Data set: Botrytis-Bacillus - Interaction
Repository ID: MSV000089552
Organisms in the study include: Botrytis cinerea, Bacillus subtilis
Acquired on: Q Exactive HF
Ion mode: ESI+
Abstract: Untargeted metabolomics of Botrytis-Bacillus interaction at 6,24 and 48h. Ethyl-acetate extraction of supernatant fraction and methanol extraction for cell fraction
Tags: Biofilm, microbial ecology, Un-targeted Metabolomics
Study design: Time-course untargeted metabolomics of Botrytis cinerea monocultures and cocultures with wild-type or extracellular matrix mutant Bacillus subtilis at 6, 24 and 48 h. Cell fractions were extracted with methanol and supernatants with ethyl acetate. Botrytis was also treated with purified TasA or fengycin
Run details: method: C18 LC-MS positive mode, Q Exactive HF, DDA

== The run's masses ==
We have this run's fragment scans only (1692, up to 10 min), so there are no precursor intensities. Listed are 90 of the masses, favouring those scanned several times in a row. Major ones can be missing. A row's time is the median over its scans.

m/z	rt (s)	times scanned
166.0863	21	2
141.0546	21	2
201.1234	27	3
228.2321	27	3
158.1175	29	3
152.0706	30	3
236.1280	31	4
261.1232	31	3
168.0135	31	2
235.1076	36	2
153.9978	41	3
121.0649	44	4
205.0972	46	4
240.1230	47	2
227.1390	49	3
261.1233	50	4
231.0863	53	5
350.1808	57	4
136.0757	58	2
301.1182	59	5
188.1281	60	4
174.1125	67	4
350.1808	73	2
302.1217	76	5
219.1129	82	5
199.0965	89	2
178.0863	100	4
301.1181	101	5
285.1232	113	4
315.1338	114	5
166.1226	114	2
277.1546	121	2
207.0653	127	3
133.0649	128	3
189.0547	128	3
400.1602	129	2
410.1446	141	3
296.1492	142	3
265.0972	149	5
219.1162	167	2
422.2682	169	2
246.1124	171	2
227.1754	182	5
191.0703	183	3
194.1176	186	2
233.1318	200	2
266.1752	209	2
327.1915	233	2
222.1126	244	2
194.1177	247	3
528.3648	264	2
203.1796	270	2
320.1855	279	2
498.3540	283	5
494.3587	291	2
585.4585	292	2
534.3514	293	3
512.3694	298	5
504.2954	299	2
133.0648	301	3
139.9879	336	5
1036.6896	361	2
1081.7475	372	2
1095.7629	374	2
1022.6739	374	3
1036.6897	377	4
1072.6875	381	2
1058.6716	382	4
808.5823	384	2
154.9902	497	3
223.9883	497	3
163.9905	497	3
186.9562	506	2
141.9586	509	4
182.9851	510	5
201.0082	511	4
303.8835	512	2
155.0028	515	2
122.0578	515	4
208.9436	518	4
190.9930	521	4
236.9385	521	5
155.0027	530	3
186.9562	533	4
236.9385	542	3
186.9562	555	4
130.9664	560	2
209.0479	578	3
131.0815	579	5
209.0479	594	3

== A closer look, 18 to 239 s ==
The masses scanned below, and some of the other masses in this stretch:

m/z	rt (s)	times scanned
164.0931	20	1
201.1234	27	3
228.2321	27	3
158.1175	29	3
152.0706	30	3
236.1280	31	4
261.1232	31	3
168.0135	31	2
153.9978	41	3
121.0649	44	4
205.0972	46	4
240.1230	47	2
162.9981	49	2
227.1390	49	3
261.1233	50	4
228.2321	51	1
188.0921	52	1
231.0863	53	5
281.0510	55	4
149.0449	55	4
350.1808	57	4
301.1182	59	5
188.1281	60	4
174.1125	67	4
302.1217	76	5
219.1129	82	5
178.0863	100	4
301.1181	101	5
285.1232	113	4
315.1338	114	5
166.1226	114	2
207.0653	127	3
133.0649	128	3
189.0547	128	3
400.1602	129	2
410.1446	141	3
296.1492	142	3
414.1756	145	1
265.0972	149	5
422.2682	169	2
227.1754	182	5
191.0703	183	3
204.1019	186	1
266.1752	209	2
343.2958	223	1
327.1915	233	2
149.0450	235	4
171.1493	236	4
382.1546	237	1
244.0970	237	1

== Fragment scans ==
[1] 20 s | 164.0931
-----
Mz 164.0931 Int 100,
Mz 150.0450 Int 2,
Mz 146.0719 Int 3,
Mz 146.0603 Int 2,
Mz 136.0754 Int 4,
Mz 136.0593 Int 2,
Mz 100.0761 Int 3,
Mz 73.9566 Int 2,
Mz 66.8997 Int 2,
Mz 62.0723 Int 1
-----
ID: C7H10N5+; most likely C7H9N5 as [M+H]+. No structure assigned.

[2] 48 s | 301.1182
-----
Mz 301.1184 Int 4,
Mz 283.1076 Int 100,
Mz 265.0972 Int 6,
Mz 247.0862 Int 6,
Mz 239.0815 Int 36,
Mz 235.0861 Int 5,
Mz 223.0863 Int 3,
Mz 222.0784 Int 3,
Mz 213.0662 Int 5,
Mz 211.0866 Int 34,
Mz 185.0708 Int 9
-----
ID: Tentatively 3,4,5-trihydroxy-1-(9H-pyrido[3,4-b]indol-1-yl)pentan-1-one, O=C(CC(O)C(O)CO)c1nccc2c1[nH]c1ccccc12 (C16H16N2O4, [M+H]+). Estimated probability 0.64. Likely class: Harmala alkaloids.
Candidates for C16H16N2O4 [M+H]+, with the chance of each:
  3,4,5-trihydroxy-1-(9H-pyrido[3,4-b]indol-1-yl)pentan-1-one, O=C(CC(O)C(O)CO)c1nccc2c1[nH]c1ccccc12: 0.64
  3,4,5-trihydroxy-2-(9H-pyrido[3,4-b]indol-1-yl)pentanal, O=CC(c1nccc2c1[nH]c1ccccc12)C(O)C(O)CO: 0.03
  not listed: 0.33
Peaks:
  301.1184: C16H17N2O4+ precursor
  283.1076: C16H15N2O3+ (loss of H2O)
  265.0972: C16H13N2O2+ (loss of 2 H2O)
  247.0862: C16H11N2O+ (loss of 3 H2O)
  239.0815: C14H11N2O2+ (loss of C2H6O2)
  213.0662: C12H9N2O2+ (loss of C4H8O2)
  211.0866: C13H11N2O+ (loss of C3H6O3)
  185.0708: C11H9N2O+

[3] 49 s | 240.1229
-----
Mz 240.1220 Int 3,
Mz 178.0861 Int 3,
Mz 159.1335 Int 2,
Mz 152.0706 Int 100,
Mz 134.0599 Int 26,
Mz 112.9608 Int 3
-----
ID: C12H18NO4+; most likely C12H17NO4 as [M+H]+. No structure assigned. Estimated probability 0.79.
Peaks:
  240.1220: C12H18NO4+ precursor
  152.0706: C8H10NO2+ (loss of C4H8O2)
  134.0599: C8H8NO+

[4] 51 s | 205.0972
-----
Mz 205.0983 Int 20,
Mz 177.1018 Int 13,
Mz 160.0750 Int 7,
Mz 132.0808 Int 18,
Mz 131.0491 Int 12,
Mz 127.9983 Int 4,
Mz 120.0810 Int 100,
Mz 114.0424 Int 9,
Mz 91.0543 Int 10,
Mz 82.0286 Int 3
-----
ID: Tentatively O=C1CNC(=O)C(Cc2ccccc2)N1 or a related isomer (C11H12N2O2, [M+H]+). Estimated probability 0.58.
Peaks:
  205.0983: C11H13N2O2+ precursor
  177.1018: C10H13N2O+ (loss of CO)
  132.0808: C9H10N+ (loss of C2H3NO2)
  131.0491: C9H7O+ (loss of C2H6N2O)
  120.0810: C8H10N+ (loss of C3H3NO2)
  91.0543: C7H7+

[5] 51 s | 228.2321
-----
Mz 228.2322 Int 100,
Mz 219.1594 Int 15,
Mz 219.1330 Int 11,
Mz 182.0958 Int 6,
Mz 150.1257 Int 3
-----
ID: Best ion formula, uncertain: C14H30NO+. A better scan would help confirm this.

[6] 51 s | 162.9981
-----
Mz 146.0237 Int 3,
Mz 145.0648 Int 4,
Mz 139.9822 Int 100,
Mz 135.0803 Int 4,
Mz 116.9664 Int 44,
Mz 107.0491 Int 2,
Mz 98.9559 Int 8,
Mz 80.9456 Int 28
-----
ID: Likely inorganic or metal-containing ion. Estimated probability 0.80.

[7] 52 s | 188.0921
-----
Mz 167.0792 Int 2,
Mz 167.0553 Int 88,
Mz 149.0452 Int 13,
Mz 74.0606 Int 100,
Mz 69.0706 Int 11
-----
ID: Likely siloxane background ion. Estimated probability 0.95.

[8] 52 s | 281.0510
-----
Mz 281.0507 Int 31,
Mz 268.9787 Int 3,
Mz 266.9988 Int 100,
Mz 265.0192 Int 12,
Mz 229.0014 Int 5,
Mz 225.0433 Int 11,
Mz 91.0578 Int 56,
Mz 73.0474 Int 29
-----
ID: Likely siloxane background ion. Estimated probability 0.95.

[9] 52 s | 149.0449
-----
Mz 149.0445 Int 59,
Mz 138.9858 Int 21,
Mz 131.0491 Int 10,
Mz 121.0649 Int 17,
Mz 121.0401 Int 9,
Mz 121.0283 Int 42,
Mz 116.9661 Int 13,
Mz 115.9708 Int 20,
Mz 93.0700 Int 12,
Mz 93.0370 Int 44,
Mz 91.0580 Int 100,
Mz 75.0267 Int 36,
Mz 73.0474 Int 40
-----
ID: Unknown.

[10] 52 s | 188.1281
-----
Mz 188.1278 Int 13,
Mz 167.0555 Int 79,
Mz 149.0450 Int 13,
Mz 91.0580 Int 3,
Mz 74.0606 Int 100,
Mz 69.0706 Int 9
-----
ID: C9H18NO3+; most likely C9H17NO3 as [M+H]+. No structure assigned. Estimated probability 0.84.
Candidates for C9H17NO3 [M+H]+, with the chance of each:
  CC(O)C(NC1CCCC1)C(=O)O: 0.38
  2-(cyclopentylamino)-3-methoxypropanoic acid, COCC(NC1CCCC1)C(=O)O: 0.05
  not listed: 0.57
Peaks:
  188.1278: C9H18NO3+ precursor
  74.0606: C3H8NO+
  69.0706: C5H9+

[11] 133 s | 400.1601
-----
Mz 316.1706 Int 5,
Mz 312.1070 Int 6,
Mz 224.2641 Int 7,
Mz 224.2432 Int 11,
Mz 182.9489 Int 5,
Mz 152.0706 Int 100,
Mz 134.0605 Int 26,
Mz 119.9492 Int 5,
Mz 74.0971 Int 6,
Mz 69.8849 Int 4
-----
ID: Best ion formula, uncertain: C18H26NO9+. Estimated probability 0.82.
Candidates for C18H25NO9 [M+H]+, with the chance of each:
  CC(=O)Nc1ccc(OC(=O)OCCOC2OC(CO)C(C)C(O)C2O)cc1: 0.04
  CCC1OC(OCCOC(=O)Oc2ccc(NC(C)=O)cc2)C(O)C(O)C1O: 0.04
  CCc1ccc(C(=O)OC(C)C(C)OC2OC(C(=O)O)C(O)C(O)C2O)nc1 (in silico): 0.03
  not listed: 0.89
Peaks:
  152.0706: C8H10NO2+
  134.0605: C8H8NO+
  74.0971: C4H12N+

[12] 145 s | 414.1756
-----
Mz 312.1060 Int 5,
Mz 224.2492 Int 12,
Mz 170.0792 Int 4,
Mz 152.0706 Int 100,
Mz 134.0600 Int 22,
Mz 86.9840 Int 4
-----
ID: Best ion formula, uncertain: C19H28NO9+. Estimated probability 0.85.
Peaks:
  152.0706: C8H10NO2+
  134.0600: C8H8NO+

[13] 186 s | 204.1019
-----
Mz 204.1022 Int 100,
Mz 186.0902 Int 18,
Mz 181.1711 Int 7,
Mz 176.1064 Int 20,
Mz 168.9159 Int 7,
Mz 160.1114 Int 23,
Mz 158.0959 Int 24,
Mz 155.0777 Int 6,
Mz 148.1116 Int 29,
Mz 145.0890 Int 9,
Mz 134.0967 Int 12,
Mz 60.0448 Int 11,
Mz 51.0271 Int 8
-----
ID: Ion formula C12H14NO2+; adduct and structure open. A better scan would help confirm this. Estimated probability 0.98.
Peaks:
  204.1022: C12H14NO2+ precursor
  176.1064: C11H14NO+ (loss of CO)
  158.0959: C11H12N+ (loss of CH2O2)
  148.1116: C10H14N+ (loss of C2O2)
  145.0890: C10H11N+•
  134.0967: C9H12N+ (loss of C3H2O2)
  60.0448: C2H6NO+

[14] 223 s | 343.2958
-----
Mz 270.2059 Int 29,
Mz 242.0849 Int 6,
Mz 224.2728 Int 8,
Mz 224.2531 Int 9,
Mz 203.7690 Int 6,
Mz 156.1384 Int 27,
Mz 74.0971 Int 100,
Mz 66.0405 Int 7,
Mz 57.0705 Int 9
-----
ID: Ion formula C19H39N2O3+; adduct and structure open. Estimated probability 0.99.
Peaks:
  156.1384: C9H18NO+
  74.0971: C4H12N+
  57.0705: C4H9+

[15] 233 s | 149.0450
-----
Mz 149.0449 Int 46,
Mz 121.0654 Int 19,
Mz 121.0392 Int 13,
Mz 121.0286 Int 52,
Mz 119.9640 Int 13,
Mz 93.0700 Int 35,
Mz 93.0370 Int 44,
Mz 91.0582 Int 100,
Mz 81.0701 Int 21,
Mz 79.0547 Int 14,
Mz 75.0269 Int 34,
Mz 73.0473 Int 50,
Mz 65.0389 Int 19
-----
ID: Best ion formula, uncertain: C5H9O5+. A better scan would help confirm this. Some main peaks are unassigned, so the spectrum may be mixed.

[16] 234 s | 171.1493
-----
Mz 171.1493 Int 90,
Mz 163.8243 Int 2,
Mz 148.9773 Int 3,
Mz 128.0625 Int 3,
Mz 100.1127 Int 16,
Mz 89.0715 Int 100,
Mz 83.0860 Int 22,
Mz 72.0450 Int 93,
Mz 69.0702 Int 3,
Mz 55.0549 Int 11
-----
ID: C9H19N2O+; most likely C9H18N2O as [M+H]+. No structure assigned. Estimated probability 0.89.
Candidates for C9H18N2O [M+H]+, with the chance of each:
  3-Cyclohexyl-1,1-dimethylurea, CN(C)C(=O)NC1CCCCC1: 0.28
  not listed: 0.72
Peaks:
  171.1493: C9H19N2O+ precursor
  100.1127: C6H14N+ (loss of C3H5NO)
  89.0715: C3H9N2O+ (loss of C6H10)
  83.0860: C6H11+ (loss of C3H8N2O)
  72.0450: C3H6NO+ (loss of C6H13N)
  55.0549: C4H7+

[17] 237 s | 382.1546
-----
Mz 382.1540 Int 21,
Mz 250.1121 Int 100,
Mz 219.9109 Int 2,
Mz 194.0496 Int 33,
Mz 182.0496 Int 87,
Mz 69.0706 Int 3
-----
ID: Likely CSc1nc(NCC=C(C)C)c2ncn(C3OC(CO)C(O)C3O)c2n1 (C16H23N5O4S, [M+H]+). Estimated probability 0.78. Likely class: Purine nucleosides.
Candidates for C16H23N5O4S [M+H]+, with the chance of each:
  CSc1nc(NCC=C(C)C)c2ncn(C3OC(CO)C(O)C3O)c2n1: 0.78
  not listed: 0.22
Peaks:
  382.1540: C16H24N5O4S+ precursor
  250.1121: C11H16N5S+ (*n1cnc2c(NCC=C(C)C)nc(SC)nc21)
  182.0496: C6H8N5S+

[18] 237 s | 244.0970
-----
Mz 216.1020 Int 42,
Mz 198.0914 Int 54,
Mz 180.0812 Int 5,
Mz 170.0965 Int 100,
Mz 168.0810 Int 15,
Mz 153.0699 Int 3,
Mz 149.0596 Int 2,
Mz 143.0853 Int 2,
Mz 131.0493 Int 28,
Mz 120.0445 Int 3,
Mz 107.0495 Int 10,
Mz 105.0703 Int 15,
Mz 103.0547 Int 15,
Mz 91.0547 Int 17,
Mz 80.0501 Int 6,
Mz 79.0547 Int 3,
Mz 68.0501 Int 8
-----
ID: Likely 2-(2-formylpyrrol-1-yl)-3-phenylpropanoic acid, O=Cc1cccn1C(Cc1ccccc1)C(=O)O (C14H13NO3, [M+H]+). Estimated probability 0.71.
Candidates for C14H13NO3 [M+H]+, with the chance of each:
  2-(2-formylpyrrol-1-yl)-3-phenylpropanoic acid, O=Cc1cccn1C(Cc1ccccc1)C(=O)O: 0.71
  O=C(O)C1=CCC2C(Cc3ccccc3)C(=O)N12: 0.04
  not listed: 0.25
Peaks:
  216.1020: C13H14NO2+ (loss of CO)
  198.0914: C13H12NO+ (loss of CH2O2)
  180.0812: C13H10N+ (loss of CH2O2 + H2O)
  170.0965: C12H12N+ (loss of C2H2O3)
  168.0810: C12H10N+ (loss of C2H4O3)
  131.0493: C9H7O+
  107.0495: C7H7O+
  105.0703: C8H9+
  103.0547: C8H7+
  91.0547: C7H7+ benzyl/tropylium
  80.0501: C5H6N+
  68.0501: C4H6N+

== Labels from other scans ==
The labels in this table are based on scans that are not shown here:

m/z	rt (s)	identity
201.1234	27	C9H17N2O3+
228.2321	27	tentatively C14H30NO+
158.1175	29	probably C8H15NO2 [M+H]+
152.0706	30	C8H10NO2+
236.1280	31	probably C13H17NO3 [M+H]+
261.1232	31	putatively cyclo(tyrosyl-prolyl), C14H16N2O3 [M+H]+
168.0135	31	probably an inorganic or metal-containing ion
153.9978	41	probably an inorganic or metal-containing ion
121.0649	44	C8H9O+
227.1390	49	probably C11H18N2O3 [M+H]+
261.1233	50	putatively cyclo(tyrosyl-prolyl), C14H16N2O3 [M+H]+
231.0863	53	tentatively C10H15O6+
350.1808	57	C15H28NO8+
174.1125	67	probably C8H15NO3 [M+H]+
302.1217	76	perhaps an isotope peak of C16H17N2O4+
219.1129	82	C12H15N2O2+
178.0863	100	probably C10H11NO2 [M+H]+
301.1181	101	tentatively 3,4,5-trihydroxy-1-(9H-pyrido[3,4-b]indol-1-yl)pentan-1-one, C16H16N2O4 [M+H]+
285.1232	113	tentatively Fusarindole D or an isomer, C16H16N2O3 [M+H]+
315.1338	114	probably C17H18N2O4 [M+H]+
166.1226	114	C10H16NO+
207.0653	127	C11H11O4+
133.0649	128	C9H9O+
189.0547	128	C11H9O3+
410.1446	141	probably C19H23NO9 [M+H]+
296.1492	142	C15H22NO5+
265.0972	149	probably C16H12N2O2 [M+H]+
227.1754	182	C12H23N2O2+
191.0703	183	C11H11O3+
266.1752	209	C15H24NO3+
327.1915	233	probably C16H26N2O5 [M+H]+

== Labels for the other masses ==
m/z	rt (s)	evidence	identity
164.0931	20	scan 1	probably C7H9N5 [M+H]+
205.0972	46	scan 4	tentatively O=C1CNC(=O)C(Cc2ccccc2)N1 or an isomer, C11H12N2O2 [M+H]+
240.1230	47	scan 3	probably C12H17NO4 [M+H]+
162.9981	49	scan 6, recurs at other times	probably an inorganic or metal-containing ion (perhaps background, or a peak's tail)
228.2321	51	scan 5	tentatively C14H30NO+
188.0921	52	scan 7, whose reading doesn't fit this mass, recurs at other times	unknown (perhaps background, or a peak's tail)
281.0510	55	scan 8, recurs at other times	probably a siloxane background ion (perhaps background, or a peak's tail)
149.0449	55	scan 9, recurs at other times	unknown (perhaps background, or a peak's tail)
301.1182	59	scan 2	tentatively 3,4,5-trihydroxy-1-(9H-pyrido[3,4-b]indol-1-yl)pentan-1-one, C16H16N2O4 [M+H]+
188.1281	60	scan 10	probably C9H17NO3 [M+H]+
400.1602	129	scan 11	tentatively C18H26NO9+
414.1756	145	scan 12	tentatively C19H28NO9+
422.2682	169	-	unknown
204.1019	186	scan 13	probably C12H14NO2+
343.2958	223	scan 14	C19H39N2O3+
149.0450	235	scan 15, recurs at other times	tentatively C5H9O5+ (the spectrum may be mixed) (perhaps background, or a peak's tail)
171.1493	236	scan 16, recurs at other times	probably C9H18N2O [M+H]+ (perhaps background, or a peak's tail)
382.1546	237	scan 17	likely CSc1nc(NCC=C(C)C)c2ncn(C3OC(CO)C(O)C3O)c2n1, C16H23N5O4S [M+H]+
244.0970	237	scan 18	likely 2-(2-formylpyrrol-1-yl)-3-phenylpropanoic acid, C14H13NO3 [M+H]+